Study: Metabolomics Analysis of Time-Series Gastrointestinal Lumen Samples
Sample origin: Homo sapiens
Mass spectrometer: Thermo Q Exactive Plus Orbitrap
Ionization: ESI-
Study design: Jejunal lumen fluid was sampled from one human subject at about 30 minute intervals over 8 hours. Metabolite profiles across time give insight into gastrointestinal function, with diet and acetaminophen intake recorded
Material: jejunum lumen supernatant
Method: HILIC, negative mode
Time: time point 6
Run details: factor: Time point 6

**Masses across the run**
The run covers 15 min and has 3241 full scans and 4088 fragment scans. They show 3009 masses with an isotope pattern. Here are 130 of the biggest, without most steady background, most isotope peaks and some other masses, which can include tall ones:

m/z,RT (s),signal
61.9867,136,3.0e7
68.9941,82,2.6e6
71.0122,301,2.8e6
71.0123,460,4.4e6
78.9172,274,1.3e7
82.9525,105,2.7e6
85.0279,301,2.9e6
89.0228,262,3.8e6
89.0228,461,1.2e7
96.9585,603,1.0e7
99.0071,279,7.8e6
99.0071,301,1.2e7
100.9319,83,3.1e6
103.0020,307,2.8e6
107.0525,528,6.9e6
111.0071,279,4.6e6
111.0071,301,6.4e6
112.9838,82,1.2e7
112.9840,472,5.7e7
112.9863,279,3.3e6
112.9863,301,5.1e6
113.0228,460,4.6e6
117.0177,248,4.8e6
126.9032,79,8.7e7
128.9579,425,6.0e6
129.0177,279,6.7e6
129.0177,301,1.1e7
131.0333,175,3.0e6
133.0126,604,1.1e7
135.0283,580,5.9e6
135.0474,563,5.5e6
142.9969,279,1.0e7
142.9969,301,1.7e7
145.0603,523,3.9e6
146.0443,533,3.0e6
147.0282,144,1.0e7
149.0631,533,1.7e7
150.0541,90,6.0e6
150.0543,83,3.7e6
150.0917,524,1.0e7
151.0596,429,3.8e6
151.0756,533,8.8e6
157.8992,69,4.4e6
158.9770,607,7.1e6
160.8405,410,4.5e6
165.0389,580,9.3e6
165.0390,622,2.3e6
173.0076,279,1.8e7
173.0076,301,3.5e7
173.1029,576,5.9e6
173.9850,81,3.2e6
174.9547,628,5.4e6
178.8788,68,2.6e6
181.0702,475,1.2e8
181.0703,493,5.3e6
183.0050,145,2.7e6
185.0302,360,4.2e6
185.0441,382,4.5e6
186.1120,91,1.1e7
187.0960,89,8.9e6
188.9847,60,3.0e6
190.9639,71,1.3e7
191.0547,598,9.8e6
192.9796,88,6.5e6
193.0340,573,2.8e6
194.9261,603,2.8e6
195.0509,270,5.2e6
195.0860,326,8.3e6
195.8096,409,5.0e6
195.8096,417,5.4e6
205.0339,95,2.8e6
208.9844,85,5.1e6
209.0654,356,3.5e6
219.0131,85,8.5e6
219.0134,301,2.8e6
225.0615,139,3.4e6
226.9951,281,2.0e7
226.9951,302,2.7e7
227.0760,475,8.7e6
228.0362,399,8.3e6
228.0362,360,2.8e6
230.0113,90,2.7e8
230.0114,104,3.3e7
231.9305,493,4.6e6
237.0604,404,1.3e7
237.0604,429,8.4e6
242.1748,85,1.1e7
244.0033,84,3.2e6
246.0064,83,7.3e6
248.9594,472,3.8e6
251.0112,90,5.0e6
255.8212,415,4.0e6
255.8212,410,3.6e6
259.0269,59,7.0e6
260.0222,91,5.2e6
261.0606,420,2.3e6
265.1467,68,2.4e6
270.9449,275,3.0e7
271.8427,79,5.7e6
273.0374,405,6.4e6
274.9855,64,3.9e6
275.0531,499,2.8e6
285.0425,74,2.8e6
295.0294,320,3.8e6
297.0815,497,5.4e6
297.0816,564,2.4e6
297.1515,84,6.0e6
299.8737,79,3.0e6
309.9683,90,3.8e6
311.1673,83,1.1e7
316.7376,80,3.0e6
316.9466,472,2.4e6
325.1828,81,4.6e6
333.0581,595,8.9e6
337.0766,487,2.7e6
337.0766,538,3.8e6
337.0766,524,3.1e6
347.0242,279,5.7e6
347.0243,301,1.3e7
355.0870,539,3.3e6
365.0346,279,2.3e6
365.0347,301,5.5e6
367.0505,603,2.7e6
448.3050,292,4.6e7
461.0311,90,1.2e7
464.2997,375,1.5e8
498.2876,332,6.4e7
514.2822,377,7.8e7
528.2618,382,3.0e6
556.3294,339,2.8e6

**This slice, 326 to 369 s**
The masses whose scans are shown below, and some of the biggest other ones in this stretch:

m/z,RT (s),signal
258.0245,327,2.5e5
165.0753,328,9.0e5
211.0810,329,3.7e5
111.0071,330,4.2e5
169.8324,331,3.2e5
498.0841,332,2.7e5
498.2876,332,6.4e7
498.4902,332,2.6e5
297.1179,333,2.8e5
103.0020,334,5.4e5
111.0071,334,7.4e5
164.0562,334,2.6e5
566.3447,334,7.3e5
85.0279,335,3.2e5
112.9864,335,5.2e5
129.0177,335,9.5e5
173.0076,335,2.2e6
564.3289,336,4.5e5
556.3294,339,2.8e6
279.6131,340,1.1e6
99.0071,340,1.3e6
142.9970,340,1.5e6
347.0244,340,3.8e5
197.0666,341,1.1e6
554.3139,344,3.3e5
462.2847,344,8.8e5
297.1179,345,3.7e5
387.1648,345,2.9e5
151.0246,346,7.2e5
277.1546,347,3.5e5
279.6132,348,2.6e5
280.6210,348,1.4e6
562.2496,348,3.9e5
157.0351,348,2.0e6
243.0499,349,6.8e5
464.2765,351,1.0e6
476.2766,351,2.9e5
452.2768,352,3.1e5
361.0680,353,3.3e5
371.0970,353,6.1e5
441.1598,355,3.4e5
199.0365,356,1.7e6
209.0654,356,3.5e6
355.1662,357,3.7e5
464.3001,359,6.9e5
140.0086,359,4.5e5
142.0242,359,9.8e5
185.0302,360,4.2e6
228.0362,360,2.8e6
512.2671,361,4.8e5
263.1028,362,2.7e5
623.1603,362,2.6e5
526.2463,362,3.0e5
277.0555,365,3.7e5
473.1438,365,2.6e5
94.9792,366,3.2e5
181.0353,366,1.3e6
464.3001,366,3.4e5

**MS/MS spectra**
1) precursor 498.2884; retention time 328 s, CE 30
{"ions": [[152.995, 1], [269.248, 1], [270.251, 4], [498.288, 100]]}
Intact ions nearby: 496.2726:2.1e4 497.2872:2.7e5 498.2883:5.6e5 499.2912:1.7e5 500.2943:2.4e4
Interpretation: Tentative composition C26H44NO6S-. A better scan would help confirm this.
Peak assignments: m/z 498.288 precursor; m/z 269.248 C17H33O2-
Structure candidates for C26H45NO6S [M-H]-, most likely first: Taurodeoxycholic acid, CC(CCC(=O)NCCS(=O)(=O)O)C1CCC2C3CCC4CC(O)CCC4(C)C3CC(O)C12C 0.19; other 0.81

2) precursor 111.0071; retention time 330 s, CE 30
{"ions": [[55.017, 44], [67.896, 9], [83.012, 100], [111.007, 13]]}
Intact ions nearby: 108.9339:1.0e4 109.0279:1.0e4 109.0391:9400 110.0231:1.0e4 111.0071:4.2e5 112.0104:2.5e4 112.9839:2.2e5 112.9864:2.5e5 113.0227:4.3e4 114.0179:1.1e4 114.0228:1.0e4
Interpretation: Tentative composition C5H3O3-.
Peak assignments: m/z 111.007 precursor; m/z 83.012 C4H3O2- (loss of CO); m/z 55.017 C3H3O- (loss of C2O2)

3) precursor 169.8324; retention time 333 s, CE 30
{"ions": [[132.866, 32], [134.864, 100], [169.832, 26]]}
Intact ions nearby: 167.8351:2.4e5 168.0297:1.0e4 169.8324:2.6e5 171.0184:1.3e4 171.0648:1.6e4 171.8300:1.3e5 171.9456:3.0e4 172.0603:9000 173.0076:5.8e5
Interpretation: Likely inorganic or metal-containing ion.

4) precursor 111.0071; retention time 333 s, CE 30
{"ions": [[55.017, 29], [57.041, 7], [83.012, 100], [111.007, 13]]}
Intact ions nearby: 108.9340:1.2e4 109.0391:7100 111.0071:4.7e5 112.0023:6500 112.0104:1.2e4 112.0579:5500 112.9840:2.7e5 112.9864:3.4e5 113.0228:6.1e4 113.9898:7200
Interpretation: Ion C5H3O3-, likely [M-H]- of C5H4O3; structure open.
Peak assignments: m/z 111.007 precursor; m/z 83.012 C4H3O2- (loss of CO); m/z 55.017 C3H3O- (loss of C2O2)
Structure candidates for C5H4O3 [M-H]-, most likely first: 3-hydroxy-2H-pyran-2-one, O=c1occcc1O 0.17; 3-Hydroxy-4H-pyran-4-one, O=c1ccocc1O 0.03; other 0.80

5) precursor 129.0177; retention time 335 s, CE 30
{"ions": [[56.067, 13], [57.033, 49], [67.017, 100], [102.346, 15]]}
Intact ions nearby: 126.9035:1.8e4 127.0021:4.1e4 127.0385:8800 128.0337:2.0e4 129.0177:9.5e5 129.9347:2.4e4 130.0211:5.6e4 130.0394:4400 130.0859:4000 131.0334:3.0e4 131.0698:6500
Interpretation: Tentative composition C5H5O4-.
Peak assignments: m/z 67.017 C4H3O- (loss of CH2O3); m/z 57.033 C3H5O- (loss of C2O3)

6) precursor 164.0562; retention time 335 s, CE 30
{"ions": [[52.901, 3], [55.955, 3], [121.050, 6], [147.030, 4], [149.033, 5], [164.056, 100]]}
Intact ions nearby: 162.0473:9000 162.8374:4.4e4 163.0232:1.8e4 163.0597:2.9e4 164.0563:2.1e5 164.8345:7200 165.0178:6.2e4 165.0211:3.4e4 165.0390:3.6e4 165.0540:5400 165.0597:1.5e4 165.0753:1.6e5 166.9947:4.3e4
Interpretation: Ion C6H6N5O-, likely [M-H]- of C6H7N5O; structure open.
Peak assignments: m/z 164.056 precursor; m/z 121.050 C5H5N4- (loss of HNCO)
Structure candidates for C6H7N5O [M-H]-, most likely first: 7-MeG, Cn1cnc2nc(N)nc(O)c21 0.09; Cn1c(O)nc(N)c2ncnc1-2 (in silico) 0.06; 6-amino-6-methyl-9H-purin-8-one, CC1(N)N=CN=C2NC(=O)N=C21 0.06; 2-amino-7,8-dihydro-3H-pteridin-4-one, Nc1nc2c(c(=O)[nH]1)N=CCN2 0.03; other 0.76

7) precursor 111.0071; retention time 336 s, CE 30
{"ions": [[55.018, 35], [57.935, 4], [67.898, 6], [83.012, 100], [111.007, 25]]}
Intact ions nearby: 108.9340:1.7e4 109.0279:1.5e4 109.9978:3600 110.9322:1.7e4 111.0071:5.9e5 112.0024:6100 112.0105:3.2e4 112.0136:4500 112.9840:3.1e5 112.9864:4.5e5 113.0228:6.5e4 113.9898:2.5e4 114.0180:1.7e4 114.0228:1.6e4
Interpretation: Tentative composition C5H3O3-.
Peak assignments: m/z 111.007 precursor; m/z 83.012 C4H3O2- (loss of CO); m/z 55.018 C3H3O- (loss of C2O2)

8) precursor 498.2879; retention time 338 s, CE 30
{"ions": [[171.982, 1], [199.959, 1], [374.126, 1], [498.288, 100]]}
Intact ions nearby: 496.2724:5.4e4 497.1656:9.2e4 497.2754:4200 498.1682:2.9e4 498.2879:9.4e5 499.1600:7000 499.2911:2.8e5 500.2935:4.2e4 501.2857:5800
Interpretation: Tentative composition C26H44NO6S-. A better scan would help confirm this.

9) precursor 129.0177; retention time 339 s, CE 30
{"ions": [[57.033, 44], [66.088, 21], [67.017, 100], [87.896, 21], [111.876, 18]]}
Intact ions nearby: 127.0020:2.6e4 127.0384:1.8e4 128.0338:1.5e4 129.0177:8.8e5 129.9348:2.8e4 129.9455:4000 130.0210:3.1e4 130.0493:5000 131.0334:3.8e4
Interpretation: Tentative composition C5H5O4-.
Peak assignments: m/z 67.017 C4H3O- (loss of CH2O3); m/z 57.033 C3H5O- (loss of C2O3)

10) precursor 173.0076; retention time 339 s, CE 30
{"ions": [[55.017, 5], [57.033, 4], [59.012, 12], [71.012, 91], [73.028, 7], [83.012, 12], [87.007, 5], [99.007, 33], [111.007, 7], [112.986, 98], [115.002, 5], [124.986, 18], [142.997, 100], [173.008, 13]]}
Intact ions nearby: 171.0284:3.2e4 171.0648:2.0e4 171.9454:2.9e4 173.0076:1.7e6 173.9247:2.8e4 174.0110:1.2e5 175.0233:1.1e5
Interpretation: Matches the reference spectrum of Dehydroascorbic acid. Formula C6H6O6, ion [M-H]-, structure O=C1OC(C(O)CO)C(=O)C1=O. A positional isomer or stereoisomer could give the same spectrum. Compound class: Organoheterocyclic compounds > Lactones.
Peak assignments: m/z 173.008 precursor; m/z 142.997 C5H3O5- (loss of CH2O); m/z 115.002 C4H3O4- (loss of C2H2O2); m/z 112.986 C4HO4- (loss of C2H4O2); m/z 111.007 C5H3O3- (loss of CH2O3); m/z 99.007 C4H3O3- (loss of C2H2O3); m/z 87.007 C3H3O3- (loss of C3H2O3); m/z 83.012 C4H3O2- (loss of C2H2O4); m/z 73.028 C3H5O2- (loss of C3O4); m/z 71.012 C3H3O2-; m/z 59.012 C2H3O2- acetate or sugar cross-ring ion; m/z 57.033 C3H5O-; m/z 55.017 C3H3O-

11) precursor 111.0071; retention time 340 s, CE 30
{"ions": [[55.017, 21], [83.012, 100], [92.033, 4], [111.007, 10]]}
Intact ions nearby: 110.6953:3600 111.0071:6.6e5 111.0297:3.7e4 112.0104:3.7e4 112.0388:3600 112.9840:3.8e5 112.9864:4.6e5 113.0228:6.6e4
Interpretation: Ion C5H3O3-, likely [M-H]- of C5H4O3; structure open.
Peak assignments: m/z 111.007 precursor; m/z 83.012 C4H3O2- (loss of CO); m/z 55.017 C3H3O- (loss of C2O2)
Structure candidates for C5H4O3 [M-H]-, most likely first: 3-hydroxy-2H-pyran-2-one, O=c1occcc1O 0.17; 3-Hydroxy-4H-pyran-4-one, O=c1ccocc1O 0.04; other 0.79

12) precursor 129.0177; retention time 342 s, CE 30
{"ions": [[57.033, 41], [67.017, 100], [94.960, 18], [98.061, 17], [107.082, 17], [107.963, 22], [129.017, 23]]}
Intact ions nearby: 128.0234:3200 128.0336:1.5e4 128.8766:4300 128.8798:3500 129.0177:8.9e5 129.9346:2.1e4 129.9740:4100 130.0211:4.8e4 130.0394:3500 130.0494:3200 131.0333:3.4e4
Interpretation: Tentative composition C5H5O4-.
Peak assignments: m/z 129.017 precursor; m/z 67.017 C4H3O- (loss of CH2O3); m/z 57.033 C3H5O- (loss of C2O3)

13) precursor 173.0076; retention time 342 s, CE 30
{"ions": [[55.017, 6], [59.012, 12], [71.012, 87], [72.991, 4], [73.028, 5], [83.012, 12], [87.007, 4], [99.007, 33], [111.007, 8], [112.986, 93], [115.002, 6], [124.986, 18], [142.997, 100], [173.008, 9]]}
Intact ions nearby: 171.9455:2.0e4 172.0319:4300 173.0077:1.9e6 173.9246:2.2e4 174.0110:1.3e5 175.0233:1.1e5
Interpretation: C6H6O6, seen as [M-H]-. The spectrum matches Dehydroascorbic acid, O=C1OC(C(O)CO)C(=O)C1=O (MSI level 2). No standard was run, so an isomer is possible.
Peak assignments: m/z 173.008 precursor; m/z 142.997 C5H3O5- (loss of CH2O); m/z 115.002 C4H3O4- (loss of C2H2O2); m/z 112.986 C4HO4- (loss of C2H4O2); m/z 111.007 C5H3O3- (loss of CH2O3); m/z 99.007 C4H3O3- (loss of C2H2O3); m/z 87.007 C3H3O3- (loss of C3H2O3); m/z 83.012 C4H3O2- (loss of C2H2O4); m/z 73.028 C3H5O2- (loss of C3O4); m/z 72.991 C2HO3-; m/z 71.012 C3H3O2-; m/z 59.012 C2H3O2- acetate or sugar cross-ring ion; m/z 55.017 C3H3O-

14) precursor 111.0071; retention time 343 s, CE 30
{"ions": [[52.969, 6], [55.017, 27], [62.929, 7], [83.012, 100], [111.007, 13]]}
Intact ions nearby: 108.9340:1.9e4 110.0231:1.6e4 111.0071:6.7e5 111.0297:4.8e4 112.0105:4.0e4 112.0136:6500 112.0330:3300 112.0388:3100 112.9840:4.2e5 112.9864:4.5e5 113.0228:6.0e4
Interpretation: Ion C5H3O3-, likely [M-H]- of C5H4O3; structure open.
Peak assignments: m/z 111.007 precursor; m/z 83.012 C4H3O2- (loss of CO); m/z 55.017 C3H3O- (loss of C2O2)

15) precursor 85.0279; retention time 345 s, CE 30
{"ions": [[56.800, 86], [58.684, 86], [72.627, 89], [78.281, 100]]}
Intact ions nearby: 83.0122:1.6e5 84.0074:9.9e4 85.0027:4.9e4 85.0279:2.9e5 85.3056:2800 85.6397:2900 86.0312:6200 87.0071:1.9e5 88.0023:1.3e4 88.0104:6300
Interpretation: The ion is C4H5O2-. Possibly formed in the source. Some main peaks are unassigned, so the spectrum may be mixed.

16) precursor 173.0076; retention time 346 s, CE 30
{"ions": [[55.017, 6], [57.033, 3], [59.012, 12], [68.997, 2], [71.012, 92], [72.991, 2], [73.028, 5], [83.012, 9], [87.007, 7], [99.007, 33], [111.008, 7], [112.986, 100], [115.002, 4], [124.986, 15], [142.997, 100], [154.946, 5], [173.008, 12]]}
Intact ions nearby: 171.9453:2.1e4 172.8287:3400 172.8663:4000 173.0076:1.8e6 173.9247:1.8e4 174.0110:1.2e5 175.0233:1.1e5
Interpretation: [M-H]-, C6H6O6, O=C1OC(C(O)CO)C(=O)C1=O, Dehydroascorbic acid [level 2] A positional isomer or stereoisomer could give the same spectrum. Belongs to Lactones.
Peak assignments: m/z 173.008 precursor; m/z 142.997 C5H3O5- (loss of CH2O); m/z 115.002 C4H3O4- (loss of C2H2O2); m/z 112.986 C4HO4- (loss of C2H4O2); m/z 111.008 C5H3O3- (loss of CH2O3); m/z 99.007 C4H3O3- (loss of C2H2O3); m/z 87.007 C3H3O3- (loss of C3H2O3); m/z 83.012 C4H3O2- (loss of C2H2O4); m/z 73.028 C3H5O2- (loss of C3O4); m/z 72.991 C2HO3-; m/z 71.012 C3H3O2-; m/z 68.997 C3HO2-; m/z 59.012 C2H3O2- acetate or sugar cross-ring ion; m/z 57.033 C3H5O-; m/z 55.017 C3H3O-

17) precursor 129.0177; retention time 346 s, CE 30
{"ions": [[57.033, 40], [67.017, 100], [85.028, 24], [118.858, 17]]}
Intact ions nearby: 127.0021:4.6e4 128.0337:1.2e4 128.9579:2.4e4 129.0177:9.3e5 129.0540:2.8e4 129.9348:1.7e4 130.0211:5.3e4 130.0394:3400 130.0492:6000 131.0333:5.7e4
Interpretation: The ion is C5H5O4-.
Peak assignments: m/z 85.028 C4H5O2- (loss of CO2); m/z 67.017 C4H3O- (loss of CH2O3); m/z 57.033 C3H5O- (loss of C2O3)

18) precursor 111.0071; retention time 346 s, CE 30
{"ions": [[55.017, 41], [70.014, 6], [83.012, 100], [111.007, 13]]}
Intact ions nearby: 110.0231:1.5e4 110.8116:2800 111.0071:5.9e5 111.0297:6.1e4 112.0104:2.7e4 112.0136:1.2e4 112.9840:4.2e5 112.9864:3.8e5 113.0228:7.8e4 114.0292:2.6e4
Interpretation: Tentative composition C5H3O3-.
Peak assignments: m/z 111.007 precursor; m/z 83.012 C4H3O2- (loss of CO); m/z 55.017 C3H3O- (loss of C2O2)
Structure candidates for C5H4O3 [M-H]-, most likely first: 3-hydroxy-2H-pyran-2-one, O=c1occcc1O 0.26; other 0.74

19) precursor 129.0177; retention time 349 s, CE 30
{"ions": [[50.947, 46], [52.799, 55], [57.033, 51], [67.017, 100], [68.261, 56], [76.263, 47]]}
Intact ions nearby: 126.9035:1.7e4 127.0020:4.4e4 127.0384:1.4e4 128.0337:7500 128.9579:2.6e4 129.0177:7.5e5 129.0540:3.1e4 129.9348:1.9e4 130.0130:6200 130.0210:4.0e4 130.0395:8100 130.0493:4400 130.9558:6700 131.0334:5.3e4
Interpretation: Tentative composition C5H5O4-. Some main peaks are unassigned, so the spectrum may be mixed.

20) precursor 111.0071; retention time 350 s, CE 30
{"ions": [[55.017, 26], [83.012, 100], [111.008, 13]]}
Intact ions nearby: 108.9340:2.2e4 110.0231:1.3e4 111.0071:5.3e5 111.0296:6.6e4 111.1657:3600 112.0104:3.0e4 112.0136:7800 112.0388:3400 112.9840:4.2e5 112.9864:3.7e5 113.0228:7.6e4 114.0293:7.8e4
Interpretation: Ion C5H3O3-, likely [M-H]- of C5H4O3; structure open. A better scan would help confirm this.
Peak assignments: m/z 111.008 precursor; m/z 83.012 C4H3O2- (loss of CO); m/z 55.017 C3H3O- (loss of C2O2)
Structure candidates for C5H4O3 [M-H]-, most likely first: 3-hydroxy-2H-pyran-2-one, O=c1occcc1O 0.26; 3-Hydroxy-4H-pyran-4-one, O=c1ccocc1O 0.03; other 0.71

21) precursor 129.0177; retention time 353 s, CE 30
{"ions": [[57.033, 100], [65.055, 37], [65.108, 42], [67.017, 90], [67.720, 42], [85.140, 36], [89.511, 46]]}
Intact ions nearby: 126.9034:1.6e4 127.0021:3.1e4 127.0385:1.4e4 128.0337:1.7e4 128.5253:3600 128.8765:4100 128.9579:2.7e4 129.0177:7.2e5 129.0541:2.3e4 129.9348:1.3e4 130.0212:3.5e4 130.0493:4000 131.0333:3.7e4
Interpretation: Tentative composition C5H5O4-. Some main peaks are unassigned, so the spectrum may be mixed.

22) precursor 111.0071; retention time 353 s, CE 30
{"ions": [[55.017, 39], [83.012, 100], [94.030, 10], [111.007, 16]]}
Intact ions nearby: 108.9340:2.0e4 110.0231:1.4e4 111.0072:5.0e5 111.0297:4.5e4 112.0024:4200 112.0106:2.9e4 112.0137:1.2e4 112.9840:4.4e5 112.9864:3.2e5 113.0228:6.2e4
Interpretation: Ion C5H3O3-, likely [M-H]- of C5H4O3; structure open.
Peak assignments: m/z 111.007 precursor; m/z 83.012 C4H3O2- (loss of CO); m/z 55.017 C3H3O- (loss of C2O2)
Structure candidates for C5H4O3 [M-H]-, most likely first: 3-hydroxy-2H-pyran-2-one, O=c1occcc1O 0.33; 3-Hydroxy-4H-pyran-4-one, O=c1ccocc1O 0.04; other 0.63

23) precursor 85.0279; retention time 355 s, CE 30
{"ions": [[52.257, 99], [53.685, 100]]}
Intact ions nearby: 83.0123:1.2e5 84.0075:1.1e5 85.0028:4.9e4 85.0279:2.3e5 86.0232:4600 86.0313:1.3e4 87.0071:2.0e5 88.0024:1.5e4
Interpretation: Tentative composition C4H5O2-. Possibly formed in the source. Some main peaks are unassigned, so the spectrum may be mixed.

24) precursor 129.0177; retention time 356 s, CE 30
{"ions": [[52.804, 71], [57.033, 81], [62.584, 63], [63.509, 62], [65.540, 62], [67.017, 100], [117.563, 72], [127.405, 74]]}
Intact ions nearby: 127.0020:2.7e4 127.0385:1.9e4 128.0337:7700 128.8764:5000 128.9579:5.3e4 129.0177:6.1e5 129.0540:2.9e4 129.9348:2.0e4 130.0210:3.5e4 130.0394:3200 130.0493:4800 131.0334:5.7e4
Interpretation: The ion is C5H5O4-. Some main peaks are unassigned, so the spectrum may be mixed.

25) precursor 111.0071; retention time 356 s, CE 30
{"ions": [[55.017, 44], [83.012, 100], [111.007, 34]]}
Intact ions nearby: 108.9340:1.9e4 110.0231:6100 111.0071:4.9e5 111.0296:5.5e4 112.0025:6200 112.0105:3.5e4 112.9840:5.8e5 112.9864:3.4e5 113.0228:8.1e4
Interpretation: Ion C5H3O3-, likely [M-H]- of C5H4O3; structure open.
Peak assignments: m/z 111.007 precursor; m/z 83.012 C4H3O2- (loss of CO); m/z 55.017 C3H3O- (loss of C2O2)
Structure candidates for C5H4O3 [M-H]-, most likely first: 3-hydroxy-2H-pyran-2-one, O=c1occcc1O 0.21; 3-Hydroxy-4H-pyran-4-one, O=c1ccocc1O 0.07; 4-hydroxyfuran-3-carbaldehyde, O=Cc1cocc1O 0.06; 5-hydroxyfuran-2-carbaldehyde, O=Cc1ccc(O)o1 0.04; 5-oxo-2H-furan-3-carbaldehyde, O=CC1=CC(=O)OC1 0.03; other 0.59

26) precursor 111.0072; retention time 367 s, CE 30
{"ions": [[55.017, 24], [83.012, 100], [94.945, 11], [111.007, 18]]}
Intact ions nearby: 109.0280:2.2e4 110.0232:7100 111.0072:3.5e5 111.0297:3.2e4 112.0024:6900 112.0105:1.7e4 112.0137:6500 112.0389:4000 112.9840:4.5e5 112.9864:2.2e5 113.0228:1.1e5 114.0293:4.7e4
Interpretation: Ion C5H3O3-, likely [M-H]- of C5H4O3; structure open.
Peak assignments: m/z 111.007 precursor; m/z 83.012 C4H3O2- (loss of CO); m/z 55.017 C3H3O- (loss of C2O2)
Structure candidates for C5H4O3 [M-H]-, most likely first: 3-hydroxy-2H-pyran-2-one, O=c1occcc1O 0.33; 3-Hydroxy-4H-pyran-4-one, O=c1ccocc1O 0.05; other 0.62

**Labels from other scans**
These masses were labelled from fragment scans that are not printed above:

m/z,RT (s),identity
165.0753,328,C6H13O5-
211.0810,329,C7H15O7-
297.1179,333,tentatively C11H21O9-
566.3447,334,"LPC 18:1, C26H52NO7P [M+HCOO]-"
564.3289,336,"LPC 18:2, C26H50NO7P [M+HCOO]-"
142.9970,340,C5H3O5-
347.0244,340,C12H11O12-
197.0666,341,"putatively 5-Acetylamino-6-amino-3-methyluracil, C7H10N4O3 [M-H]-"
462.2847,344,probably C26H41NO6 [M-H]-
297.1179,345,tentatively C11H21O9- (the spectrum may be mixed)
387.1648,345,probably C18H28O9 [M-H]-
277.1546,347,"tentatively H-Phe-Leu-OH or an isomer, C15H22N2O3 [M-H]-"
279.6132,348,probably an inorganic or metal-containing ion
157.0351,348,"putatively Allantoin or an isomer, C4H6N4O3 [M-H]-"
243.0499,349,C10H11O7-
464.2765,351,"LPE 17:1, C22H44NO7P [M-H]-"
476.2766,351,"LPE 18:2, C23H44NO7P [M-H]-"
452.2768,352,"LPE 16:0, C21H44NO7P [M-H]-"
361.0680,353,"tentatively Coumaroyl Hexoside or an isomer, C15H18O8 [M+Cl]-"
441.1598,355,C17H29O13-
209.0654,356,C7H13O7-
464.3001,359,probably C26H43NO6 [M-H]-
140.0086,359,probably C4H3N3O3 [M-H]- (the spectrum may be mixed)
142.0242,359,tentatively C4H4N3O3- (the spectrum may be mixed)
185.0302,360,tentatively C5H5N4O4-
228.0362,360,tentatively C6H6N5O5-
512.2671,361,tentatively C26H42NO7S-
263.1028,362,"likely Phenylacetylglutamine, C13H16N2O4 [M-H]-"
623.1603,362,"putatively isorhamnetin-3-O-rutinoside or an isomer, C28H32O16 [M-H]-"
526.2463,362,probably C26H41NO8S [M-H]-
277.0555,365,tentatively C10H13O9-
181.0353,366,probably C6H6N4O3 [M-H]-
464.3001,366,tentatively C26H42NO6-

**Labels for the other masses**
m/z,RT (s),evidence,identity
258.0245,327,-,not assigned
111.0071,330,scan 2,tentatively C5H3O3-
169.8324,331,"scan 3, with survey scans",probably an isotope peak of 167.8351
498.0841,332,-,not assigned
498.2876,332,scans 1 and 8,tentatively C26H44NO6S-
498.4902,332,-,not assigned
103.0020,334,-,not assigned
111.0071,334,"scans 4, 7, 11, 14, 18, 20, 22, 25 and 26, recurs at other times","probably C5H4O3 [M-H]- (perhaps background, or a peak's tail)"
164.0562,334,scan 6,probably C6H7N5O [M-H]-
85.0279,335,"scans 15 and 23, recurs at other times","probably C4H5O2- (the spectrum may be mixed) (perhaps background, or a peak's tail)"
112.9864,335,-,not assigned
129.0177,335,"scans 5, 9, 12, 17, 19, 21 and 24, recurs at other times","tentatively C5H5O4- (perhaps background, or a peak's tail)"
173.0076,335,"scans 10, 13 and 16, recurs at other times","putatively Dehydroascorbic acid, C6H6O6 [M-H]- (perhaps background, or a peak's tail)"
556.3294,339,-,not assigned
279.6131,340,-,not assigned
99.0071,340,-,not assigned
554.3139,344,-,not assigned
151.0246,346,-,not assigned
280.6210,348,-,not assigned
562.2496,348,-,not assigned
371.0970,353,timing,probably [M+HCOO]- of the molecule that gives 361.0680 (tentatively Coumaroyl Hexoside or an isomer)
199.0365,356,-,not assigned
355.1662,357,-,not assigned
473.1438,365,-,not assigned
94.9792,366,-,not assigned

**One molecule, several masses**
- At 353 s, 2 masses probably come from one molecule, tentatively Coumaroyl Hexoside or an isomer (C15H18O8): 361.0680 [M+Cl]- and 371.0970 [M+HCOO]-.